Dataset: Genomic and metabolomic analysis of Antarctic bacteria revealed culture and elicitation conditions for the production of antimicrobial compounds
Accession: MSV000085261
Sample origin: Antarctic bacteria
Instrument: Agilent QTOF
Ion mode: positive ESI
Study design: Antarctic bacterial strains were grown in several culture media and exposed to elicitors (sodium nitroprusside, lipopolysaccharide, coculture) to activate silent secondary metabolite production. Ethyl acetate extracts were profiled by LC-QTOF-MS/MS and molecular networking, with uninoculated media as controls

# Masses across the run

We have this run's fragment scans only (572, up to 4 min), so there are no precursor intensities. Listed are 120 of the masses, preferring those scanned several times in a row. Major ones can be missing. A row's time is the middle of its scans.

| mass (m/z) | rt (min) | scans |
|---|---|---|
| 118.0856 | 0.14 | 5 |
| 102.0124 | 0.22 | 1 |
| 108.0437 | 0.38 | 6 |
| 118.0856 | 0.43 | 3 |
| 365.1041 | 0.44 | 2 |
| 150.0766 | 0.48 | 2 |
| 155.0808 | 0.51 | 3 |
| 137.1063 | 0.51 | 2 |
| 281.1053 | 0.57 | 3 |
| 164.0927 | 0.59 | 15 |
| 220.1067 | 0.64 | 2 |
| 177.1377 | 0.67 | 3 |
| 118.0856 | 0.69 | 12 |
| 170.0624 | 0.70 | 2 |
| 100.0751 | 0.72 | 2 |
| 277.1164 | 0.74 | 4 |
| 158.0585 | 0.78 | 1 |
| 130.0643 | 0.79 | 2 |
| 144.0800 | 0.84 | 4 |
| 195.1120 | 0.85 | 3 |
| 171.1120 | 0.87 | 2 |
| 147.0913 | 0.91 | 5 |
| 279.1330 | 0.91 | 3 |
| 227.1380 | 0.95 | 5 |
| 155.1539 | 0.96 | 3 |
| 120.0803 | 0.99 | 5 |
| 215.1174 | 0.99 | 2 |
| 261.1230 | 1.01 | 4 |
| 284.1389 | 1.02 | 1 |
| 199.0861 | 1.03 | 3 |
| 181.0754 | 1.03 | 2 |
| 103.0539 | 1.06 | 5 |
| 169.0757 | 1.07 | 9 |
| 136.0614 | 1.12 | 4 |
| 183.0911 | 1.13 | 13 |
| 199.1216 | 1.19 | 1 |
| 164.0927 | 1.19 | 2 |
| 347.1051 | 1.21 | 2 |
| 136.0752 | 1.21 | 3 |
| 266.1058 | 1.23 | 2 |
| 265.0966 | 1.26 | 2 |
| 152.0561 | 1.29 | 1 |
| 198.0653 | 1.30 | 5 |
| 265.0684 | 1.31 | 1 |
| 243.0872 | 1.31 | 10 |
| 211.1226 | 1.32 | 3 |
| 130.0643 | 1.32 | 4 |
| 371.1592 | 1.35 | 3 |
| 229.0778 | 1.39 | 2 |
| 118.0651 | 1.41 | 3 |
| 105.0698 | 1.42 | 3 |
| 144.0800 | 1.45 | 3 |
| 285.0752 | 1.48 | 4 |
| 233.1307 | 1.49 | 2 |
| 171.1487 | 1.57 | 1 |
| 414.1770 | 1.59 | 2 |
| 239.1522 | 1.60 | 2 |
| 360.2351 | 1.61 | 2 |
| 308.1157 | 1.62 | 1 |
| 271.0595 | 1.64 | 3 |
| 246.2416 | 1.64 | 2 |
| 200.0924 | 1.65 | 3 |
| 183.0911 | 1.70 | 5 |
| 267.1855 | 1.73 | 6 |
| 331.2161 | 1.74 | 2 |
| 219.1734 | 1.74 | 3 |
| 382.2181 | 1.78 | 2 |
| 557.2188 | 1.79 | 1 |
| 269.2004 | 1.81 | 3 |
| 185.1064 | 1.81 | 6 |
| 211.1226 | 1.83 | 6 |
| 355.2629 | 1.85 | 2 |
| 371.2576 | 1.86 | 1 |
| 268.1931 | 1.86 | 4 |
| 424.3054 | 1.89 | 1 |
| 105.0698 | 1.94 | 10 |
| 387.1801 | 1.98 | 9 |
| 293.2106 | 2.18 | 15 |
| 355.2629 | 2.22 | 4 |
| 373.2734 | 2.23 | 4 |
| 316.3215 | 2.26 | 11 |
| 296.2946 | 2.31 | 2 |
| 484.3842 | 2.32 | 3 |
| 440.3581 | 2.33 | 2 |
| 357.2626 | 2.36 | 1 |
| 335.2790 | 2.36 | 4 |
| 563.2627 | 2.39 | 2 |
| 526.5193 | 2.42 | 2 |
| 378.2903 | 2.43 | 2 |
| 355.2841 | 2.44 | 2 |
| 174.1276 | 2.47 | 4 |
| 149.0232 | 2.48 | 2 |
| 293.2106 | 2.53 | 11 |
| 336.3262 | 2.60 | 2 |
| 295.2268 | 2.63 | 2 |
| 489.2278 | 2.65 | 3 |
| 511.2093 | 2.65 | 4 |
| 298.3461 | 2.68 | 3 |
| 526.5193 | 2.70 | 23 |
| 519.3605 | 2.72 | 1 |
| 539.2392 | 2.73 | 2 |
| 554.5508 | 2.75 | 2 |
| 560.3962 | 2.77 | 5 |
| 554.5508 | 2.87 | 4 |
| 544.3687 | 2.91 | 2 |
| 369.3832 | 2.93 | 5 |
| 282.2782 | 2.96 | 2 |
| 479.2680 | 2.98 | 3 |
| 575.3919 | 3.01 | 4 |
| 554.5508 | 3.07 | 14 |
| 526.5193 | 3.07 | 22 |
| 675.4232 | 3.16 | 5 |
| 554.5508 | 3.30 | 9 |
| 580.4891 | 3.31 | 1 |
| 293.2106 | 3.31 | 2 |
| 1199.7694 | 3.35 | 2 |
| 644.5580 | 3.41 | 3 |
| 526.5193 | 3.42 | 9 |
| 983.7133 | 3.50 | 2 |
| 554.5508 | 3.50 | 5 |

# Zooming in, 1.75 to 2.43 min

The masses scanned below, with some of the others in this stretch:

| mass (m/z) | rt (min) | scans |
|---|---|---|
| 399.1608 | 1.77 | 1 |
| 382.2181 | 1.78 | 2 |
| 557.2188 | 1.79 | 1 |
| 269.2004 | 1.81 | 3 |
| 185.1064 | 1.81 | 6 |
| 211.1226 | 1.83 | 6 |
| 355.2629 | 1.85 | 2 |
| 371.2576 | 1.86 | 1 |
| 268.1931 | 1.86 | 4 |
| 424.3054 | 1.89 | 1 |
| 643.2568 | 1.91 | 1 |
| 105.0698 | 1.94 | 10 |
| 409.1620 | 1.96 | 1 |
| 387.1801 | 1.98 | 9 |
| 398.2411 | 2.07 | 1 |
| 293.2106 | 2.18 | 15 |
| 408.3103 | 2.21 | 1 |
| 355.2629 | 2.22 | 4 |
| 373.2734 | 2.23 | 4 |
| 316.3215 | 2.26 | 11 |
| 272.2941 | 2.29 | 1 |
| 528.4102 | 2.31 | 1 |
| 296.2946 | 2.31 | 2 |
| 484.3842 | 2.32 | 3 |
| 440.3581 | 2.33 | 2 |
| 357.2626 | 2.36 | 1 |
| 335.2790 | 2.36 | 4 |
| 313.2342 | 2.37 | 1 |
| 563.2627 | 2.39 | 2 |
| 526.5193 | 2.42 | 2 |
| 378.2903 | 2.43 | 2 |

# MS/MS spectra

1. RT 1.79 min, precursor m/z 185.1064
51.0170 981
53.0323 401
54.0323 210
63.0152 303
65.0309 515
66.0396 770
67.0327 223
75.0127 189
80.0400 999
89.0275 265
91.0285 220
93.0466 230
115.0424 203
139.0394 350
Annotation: Composition C12H13N2+; not identified further. This scan alone may not settle the call. Much of the strong signal is not assigned to this ion.

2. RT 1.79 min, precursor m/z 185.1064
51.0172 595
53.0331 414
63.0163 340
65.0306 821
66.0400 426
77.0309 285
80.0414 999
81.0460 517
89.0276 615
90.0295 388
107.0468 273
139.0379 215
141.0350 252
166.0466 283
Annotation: Composition C12H13N2+; not identified further. This scan alone may not settle the call. Much of the strong signal is not assigned to this ion.

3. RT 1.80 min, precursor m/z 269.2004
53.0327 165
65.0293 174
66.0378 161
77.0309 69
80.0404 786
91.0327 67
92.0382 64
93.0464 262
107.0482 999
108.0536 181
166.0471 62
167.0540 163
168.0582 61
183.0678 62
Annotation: Composition C18H25N2+; not identified further. This scan alone may not settle the call. Much of the strong signal is not assigned to this ion.

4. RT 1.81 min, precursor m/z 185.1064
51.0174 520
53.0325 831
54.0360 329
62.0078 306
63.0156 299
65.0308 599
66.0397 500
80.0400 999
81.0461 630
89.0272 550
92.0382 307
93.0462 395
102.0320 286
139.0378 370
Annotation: Composition C12H13N2+; not identified further. This scan alone may not settle the call. Much of the strong signal is not assigned to this ion.

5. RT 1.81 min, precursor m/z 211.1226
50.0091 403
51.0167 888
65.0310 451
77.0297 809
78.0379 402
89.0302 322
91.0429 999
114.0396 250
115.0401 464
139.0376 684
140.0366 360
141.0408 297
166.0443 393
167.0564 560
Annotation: Best ion formula, uncertain: C14H15N2+. This scan alone may not settle the call. Much of the strong signal is not assigned to this ion.

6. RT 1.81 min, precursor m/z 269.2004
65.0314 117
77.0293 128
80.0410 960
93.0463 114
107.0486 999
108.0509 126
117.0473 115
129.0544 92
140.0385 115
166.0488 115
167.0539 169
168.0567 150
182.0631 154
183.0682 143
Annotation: Composition C18H25N2+; not identified further. This scan alone may not settle the call. Much of the strong signal is not assigned to this ion.

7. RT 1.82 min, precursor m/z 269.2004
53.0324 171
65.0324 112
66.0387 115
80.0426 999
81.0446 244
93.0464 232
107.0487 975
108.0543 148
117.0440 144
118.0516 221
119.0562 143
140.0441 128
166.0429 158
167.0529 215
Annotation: Composition C18H25N2+; not identified further. This scan alone may not settle the call. Much of the strong signal is not assigned to this ion.

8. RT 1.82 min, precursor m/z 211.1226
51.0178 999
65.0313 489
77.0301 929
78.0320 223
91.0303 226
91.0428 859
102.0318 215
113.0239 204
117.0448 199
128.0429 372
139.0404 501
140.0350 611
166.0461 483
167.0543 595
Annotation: Best ion formula, uncertain: C14H15N2+. This scan alone may not settle the call. Much of the strong signal is not assigned to this ion.

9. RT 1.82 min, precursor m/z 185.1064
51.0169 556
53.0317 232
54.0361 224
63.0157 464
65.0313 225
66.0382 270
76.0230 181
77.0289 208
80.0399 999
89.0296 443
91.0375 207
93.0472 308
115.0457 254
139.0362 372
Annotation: Composition C12H13N2+; not identified further. This scan alone may not settle the call. Much of the strong signal is not assigned to this ion.

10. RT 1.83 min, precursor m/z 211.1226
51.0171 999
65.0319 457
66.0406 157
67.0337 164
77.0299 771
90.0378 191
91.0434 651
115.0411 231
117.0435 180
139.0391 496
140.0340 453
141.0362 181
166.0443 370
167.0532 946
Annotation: Composition C14H15N2+; not identified further. This scan alone may not settle the call. Much of the strong signal is not assigned to this ion.

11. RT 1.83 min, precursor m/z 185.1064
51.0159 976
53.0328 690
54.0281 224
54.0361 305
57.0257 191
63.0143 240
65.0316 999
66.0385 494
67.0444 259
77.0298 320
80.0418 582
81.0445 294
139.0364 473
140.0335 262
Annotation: Composition C12H13N2+; not identified further. This scan alone may not settle the call. Much of the strong signal is not assigned to this ion.

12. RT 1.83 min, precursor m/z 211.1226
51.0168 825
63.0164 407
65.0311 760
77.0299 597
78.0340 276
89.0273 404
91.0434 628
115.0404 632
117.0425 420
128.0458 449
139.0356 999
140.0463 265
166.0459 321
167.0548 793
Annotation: Best ion formula, uncertain: C14H15N2+. This scan alone may not settle the call. Much of the strong signal is not assigned to this ion.

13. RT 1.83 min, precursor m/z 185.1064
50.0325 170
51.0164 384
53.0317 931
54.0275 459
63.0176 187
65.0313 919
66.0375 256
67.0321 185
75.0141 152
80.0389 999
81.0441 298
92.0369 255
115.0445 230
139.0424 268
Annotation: Composition C12H13N2+; not identified further. This scan alone may not settle the call. Much of the strong signal is not assigned to this ion.

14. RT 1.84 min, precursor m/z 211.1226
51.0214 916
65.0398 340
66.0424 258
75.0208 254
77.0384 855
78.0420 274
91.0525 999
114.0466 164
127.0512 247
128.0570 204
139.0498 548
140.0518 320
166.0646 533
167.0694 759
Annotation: C14H15N2+; most likely C14H14N2 as [M+H]+. No structure assigned. This scan alone may not settle the call.
Peaks:
51.0214: C4H3+ (loss of C10H12N2)
65.0398: C5H5+ (loss of C9H10N2)
77.0384: C6H5+ (loss of C8H10N2)
91.0525: C7H7+ (loss of C7H8N2)
166.0646: C12H8N+ (loss of C2H7N)

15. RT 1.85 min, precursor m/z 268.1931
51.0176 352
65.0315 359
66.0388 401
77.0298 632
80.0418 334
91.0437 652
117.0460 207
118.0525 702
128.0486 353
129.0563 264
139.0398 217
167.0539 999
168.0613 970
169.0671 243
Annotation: Unknown.

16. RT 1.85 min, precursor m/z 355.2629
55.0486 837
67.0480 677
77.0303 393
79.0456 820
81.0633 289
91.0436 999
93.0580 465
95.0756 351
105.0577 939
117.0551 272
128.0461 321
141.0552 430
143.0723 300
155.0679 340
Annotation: Best ion formula, uncertain: C24H35O2+. Another ion of the same compound would help confirm this. Much of the strong signal is not assigned to this ion.

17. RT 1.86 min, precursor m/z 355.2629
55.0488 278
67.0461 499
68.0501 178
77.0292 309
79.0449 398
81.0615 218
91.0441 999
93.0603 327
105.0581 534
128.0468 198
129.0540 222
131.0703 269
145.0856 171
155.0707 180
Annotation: Best ion formula, uncertain: C24H35O2+. Another ion of the same compound would help confirm this. Much of the strong signal is not assigned to this ion.

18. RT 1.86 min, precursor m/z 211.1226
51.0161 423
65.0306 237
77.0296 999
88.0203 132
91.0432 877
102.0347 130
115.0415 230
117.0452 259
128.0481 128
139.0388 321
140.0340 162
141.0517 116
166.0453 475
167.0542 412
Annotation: Composition C14H15N2+; not identified further. This scan alone may not settle the call. Much of the strong signal is not assigned to this ion.

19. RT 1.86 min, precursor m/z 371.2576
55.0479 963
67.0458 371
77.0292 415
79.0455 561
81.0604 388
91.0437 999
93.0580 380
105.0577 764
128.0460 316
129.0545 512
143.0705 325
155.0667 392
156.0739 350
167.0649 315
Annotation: Composition C24H35O3+; not identified further. This scan alone may not settle the call. Much of the strong signal is not assigned to this ion.

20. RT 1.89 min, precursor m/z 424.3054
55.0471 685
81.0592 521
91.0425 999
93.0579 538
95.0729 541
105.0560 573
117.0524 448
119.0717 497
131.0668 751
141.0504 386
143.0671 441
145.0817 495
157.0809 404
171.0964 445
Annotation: Composition C24H42NO5+; not identified further. This scan alone may not settle the call. Much of the strong signal is not assigned to this ion.

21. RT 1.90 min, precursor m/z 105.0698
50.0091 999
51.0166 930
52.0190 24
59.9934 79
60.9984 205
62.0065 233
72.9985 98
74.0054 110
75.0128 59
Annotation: Composition C8H9+; not identified further. Much of the strong signal is not assigned to this ion.

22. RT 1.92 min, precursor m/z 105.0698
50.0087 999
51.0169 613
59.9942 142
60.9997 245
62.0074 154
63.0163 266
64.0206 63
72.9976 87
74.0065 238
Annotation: Composition C8H9+; not identified further. Much of the strong signal is not assigned to this ion.

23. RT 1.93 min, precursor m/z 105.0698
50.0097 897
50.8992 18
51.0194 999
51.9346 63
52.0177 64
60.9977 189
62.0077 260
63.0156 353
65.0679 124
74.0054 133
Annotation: Composition C8H9+; not identified further. Much of the strong signal is not assigned to this ion.

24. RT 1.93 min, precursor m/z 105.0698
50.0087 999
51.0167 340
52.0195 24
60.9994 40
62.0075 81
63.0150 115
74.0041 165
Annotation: Composition C8H9+; not identified further. Much of the strong signal is not assigned to this ion.

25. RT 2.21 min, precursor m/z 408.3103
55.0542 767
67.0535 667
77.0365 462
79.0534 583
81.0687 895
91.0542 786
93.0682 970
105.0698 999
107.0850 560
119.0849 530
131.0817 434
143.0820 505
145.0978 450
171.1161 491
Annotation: C24H42NO4+; most likely C24H38O4 as [M+NH4]+. No structure assigned.
Peaks:
55.0542: C4H7+
67.0535: C5H7+
79.0534: C6H7+
81.0687: C6H9+
91.0542: C7H7+
93.0682: C7H9+
105.0698: C8H9+
107.0850: C8H11+
119.0849: C9H11+
171.1161: C13H15+

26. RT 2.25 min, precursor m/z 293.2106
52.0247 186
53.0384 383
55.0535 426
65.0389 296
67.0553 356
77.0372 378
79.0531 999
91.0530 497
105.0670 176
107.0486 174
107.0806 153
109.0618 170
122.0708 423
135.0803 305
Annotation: C18H29O3+; most likely C18H28O3 as [M+H]+. No structure assigned.
Peaks:
53.0384: C4H5+
55.0535: C4H7+
65.0389: C5H5+
67.0553: C5H7+
77.0372: C6H5+
79.0531: C6H7+
91.0530: C7H7+
107.0486: C7H7O+ (loss of C11H22O2)
135.0803: C9H11O+ (loss of C9H18O2)

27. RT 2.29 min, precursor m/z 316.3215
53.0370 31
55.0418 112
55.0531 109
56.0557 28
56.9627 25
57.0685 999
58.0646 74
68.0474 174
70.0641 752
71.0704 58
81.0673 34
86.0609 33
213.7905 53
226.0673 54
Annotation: Tentatively 2-[2-hydroxyethyl(pentadecyl)amino]ethanol, CCCCCCCCCCCCCCCN(CCO)CCO or a related isomer (C19H41NO2, [M+H]+). Likely class: Organonitrogen compounds.
Peaks:
55.0531: C4H7+
57.0685: C4H9+
58.0646: C3H8N+
70.0641: C4H8N+

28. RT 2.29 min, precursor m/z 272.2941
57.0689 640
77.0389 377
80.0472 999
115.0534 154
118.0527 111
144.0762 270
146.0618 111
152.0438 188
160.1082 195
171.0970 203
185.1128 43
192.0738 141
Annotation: Best ion formula, uncertain: C17H38NO+. This scan alone may not settle the call. Much of the strong signal is not assigned to this ion.

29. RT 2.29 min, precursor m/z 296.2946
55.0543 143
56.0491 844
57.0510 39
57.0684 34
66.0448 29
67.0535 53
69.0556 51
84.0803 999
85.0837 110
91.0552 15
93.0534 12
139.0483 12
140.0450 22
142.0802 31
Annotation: Best ion formula, uncertain: C19H38NO+.
Peaks:
55.0543: C4H7+
56.0491: C3H6N+
67.0535: C5H7+
84.0803: C5H10N+
Structure candidates for C19H37NO [M+H]+, most likely first:
CCCCCCCCCCCCC(=O)CC1CCCCN1 (in silico), p=0.11
not listed, p=0.89

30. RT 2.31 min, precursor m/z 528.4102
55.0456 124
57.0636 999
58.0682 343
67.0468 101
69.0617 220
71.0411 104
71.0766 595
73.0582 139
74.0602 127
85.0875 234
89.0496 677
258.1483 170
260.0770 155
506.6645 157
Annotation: Best ion formula, uncertain: C26H58NO9+. This scan alone may not settle the call. Much of the strong signal is not assigned to this ion.

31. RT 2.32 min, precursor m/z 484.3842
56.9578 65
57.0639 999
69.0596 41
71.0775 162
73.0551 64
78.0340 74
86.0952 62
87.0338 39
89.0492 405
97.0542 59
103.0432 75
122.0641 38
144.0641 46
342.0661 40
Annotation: Composition C24H54NO8+; not identified further. This scan alone may not settle the call. Much of the strong signal is not assigned to this ion.

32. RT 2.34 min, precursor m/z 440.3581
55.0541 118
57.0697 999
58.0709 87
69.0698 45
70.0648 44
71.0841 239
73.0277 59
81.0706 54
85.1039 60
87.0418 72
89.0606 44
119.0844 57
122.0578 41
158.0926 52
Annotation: C22H50NO7+; most likely C22H46O7 as [M+NH4]+. No structure assigned. Likely class: Organooxygen compounds.
Peaks:
55.0541: C4H7+
57.0697: C4H9+
69.0698: C5H9+
71.0841: C5H11+
73.0277: C3H5O2+
81.0706: C6H9+
89.0606: C4H9O2+
119.0844: C9H11+
Structure candidates for C22H46O7 [M+NH4]+, most likely first:
CCCCCCCCCCOCCOCCOCCOCCOCCOCCO, p=0.50
not listed, p=0.50

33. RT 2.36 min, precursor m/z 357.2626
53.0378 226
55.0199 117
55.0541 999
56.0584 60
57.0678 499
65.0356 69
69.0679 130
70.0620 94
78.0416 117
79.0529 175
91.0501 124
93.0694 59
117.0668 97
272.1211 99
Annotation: Composition C20H37O5+; not identified further. This scan alone may not settle the call.
Peaks:
53.0378: C4H5+
55.0541: C4H7+
79.0529: C6H7+
93.0694: C7H9+
Structure candidates for C20H36O5 [M+H]+, most likely first:
13,14-dihydro Prostaglandin E1, CCCCCC(O)CCC1C(O)CC(=O)C1CCCCCCC(=O)O, p=0.13
not listed, p=0.87

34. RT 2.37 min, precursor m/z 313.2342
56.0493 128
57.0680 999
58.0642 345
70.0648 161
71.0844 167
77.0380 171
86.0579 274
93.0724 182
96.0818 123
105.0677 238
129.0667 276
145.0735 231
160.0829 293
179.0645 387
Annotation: Low-mass fragments fit 96.0818 C6H10N+, 71.0844 C5H11+, 70.0648 C4H8N+, 58.0642 C3H8N+, 57.0680 C4H9+, 56.0493 C3H6N+. Commonly read as 70.0648 (proline immonium), though other structures fit.

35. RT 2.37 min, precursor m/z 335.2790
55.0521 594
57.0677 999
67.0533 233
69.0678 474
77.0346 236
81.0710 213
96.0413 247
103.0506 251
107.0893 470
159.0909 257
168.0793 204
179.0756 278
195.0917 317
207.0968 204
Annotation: Composition C18H39O5+; not identified further. This scan alone may not settle the call. Much of the strong signal is not assigned to this ion.

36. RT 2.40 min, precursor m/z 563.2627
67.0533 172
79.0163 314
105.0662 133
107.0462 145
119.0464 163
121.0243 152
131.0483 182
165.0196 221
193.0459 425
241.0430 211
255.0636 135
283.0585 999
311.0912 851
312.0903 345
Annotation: No confident match or formula.

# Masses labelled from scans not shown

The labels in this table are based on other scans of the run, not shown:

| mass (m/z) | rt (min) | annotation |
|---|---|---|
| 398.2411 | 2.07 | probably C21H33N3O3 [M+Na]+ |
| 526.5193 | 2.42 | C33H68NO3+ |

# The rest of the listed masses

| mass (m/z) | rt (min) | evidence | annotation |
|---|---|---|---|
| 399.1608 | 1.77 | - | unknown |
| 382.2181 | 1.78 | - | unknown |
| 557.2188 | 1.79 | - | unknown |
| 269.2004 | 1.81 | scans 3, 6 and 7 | probably C18H25N2+ (the spectrum may be mixed) |
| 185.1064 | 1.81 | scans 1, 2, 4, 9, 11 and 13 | probably C12H13N2+ (the spectrum may be mixed) |
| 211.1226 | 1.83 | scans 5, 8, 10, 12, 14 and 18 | probably C14H14N2 [M+H]+ |
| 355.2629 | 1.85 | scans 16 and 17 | tentatively C24H35O2+ (the spectrum may be mixed) |
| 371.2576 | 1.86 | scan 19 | probably C24H35O3+ (the spectrum may be mixed) |
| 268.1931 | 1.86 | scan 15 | unknown |
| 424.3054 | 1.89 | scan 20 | probably C24H42NO5+ (the spectrum may be mixed) |
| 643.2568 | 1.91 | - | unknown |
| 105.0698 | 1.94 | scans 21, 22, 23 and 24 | probably C8H9+ (the spectrum may be mixed) |
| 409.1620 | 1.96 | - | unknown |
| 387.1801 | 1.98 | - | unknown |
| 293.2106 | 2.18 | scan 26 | probably C18H28O3 [M+H]+ |
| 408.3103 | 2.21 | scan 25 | probably C24H38O4 [M+NH4]+ |
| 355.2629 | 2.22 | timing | probably [M+H-2H2O]+ of the molecule that gives 408.3103 (C24H38O4) |
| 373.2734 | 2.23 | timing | probably [M+H-H2O]+ of the molecule that gives 408.3103 (C24H38O4) |
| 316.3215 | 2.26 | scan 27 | tentatively 2-[2-hydroxyethyl(pentadecyl)amino]ethanol or an isomer, C19H41NO2 [M+H]+, usually a lab contaminant |
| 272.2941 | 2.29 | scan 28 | tentatively C17H38NO+ (the spectrum may be mixed) |
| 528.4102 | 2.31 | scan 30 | tentatively C26H58NO9+ (the spectrum may be mixed) |
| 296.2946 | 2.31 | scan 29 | tentatively C19H38NO+ |
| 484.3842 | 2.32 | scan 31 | probably C24H54NO8+ (the spectrum may be mixed) |
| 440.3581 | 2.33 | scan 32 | probably C22H46O7 [M+NH4]+ |
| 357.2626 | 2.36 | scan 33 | probably C20H37O5+ |
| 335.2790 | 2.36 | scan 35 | probably C18H39O5+ (the spectrum may be mixed) |
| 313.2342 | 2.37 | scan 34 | unknown |
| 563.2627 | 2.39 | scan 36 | unknown |
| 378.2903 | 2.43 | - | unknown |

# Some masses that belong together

- At 2.21 min, 3 masses probably come from one molecule, C24H38O4: 408.3103 [M+NH4]+, 373.2734 [M+H-H2O]+ and 355.2629 [M+H-2H2O]+.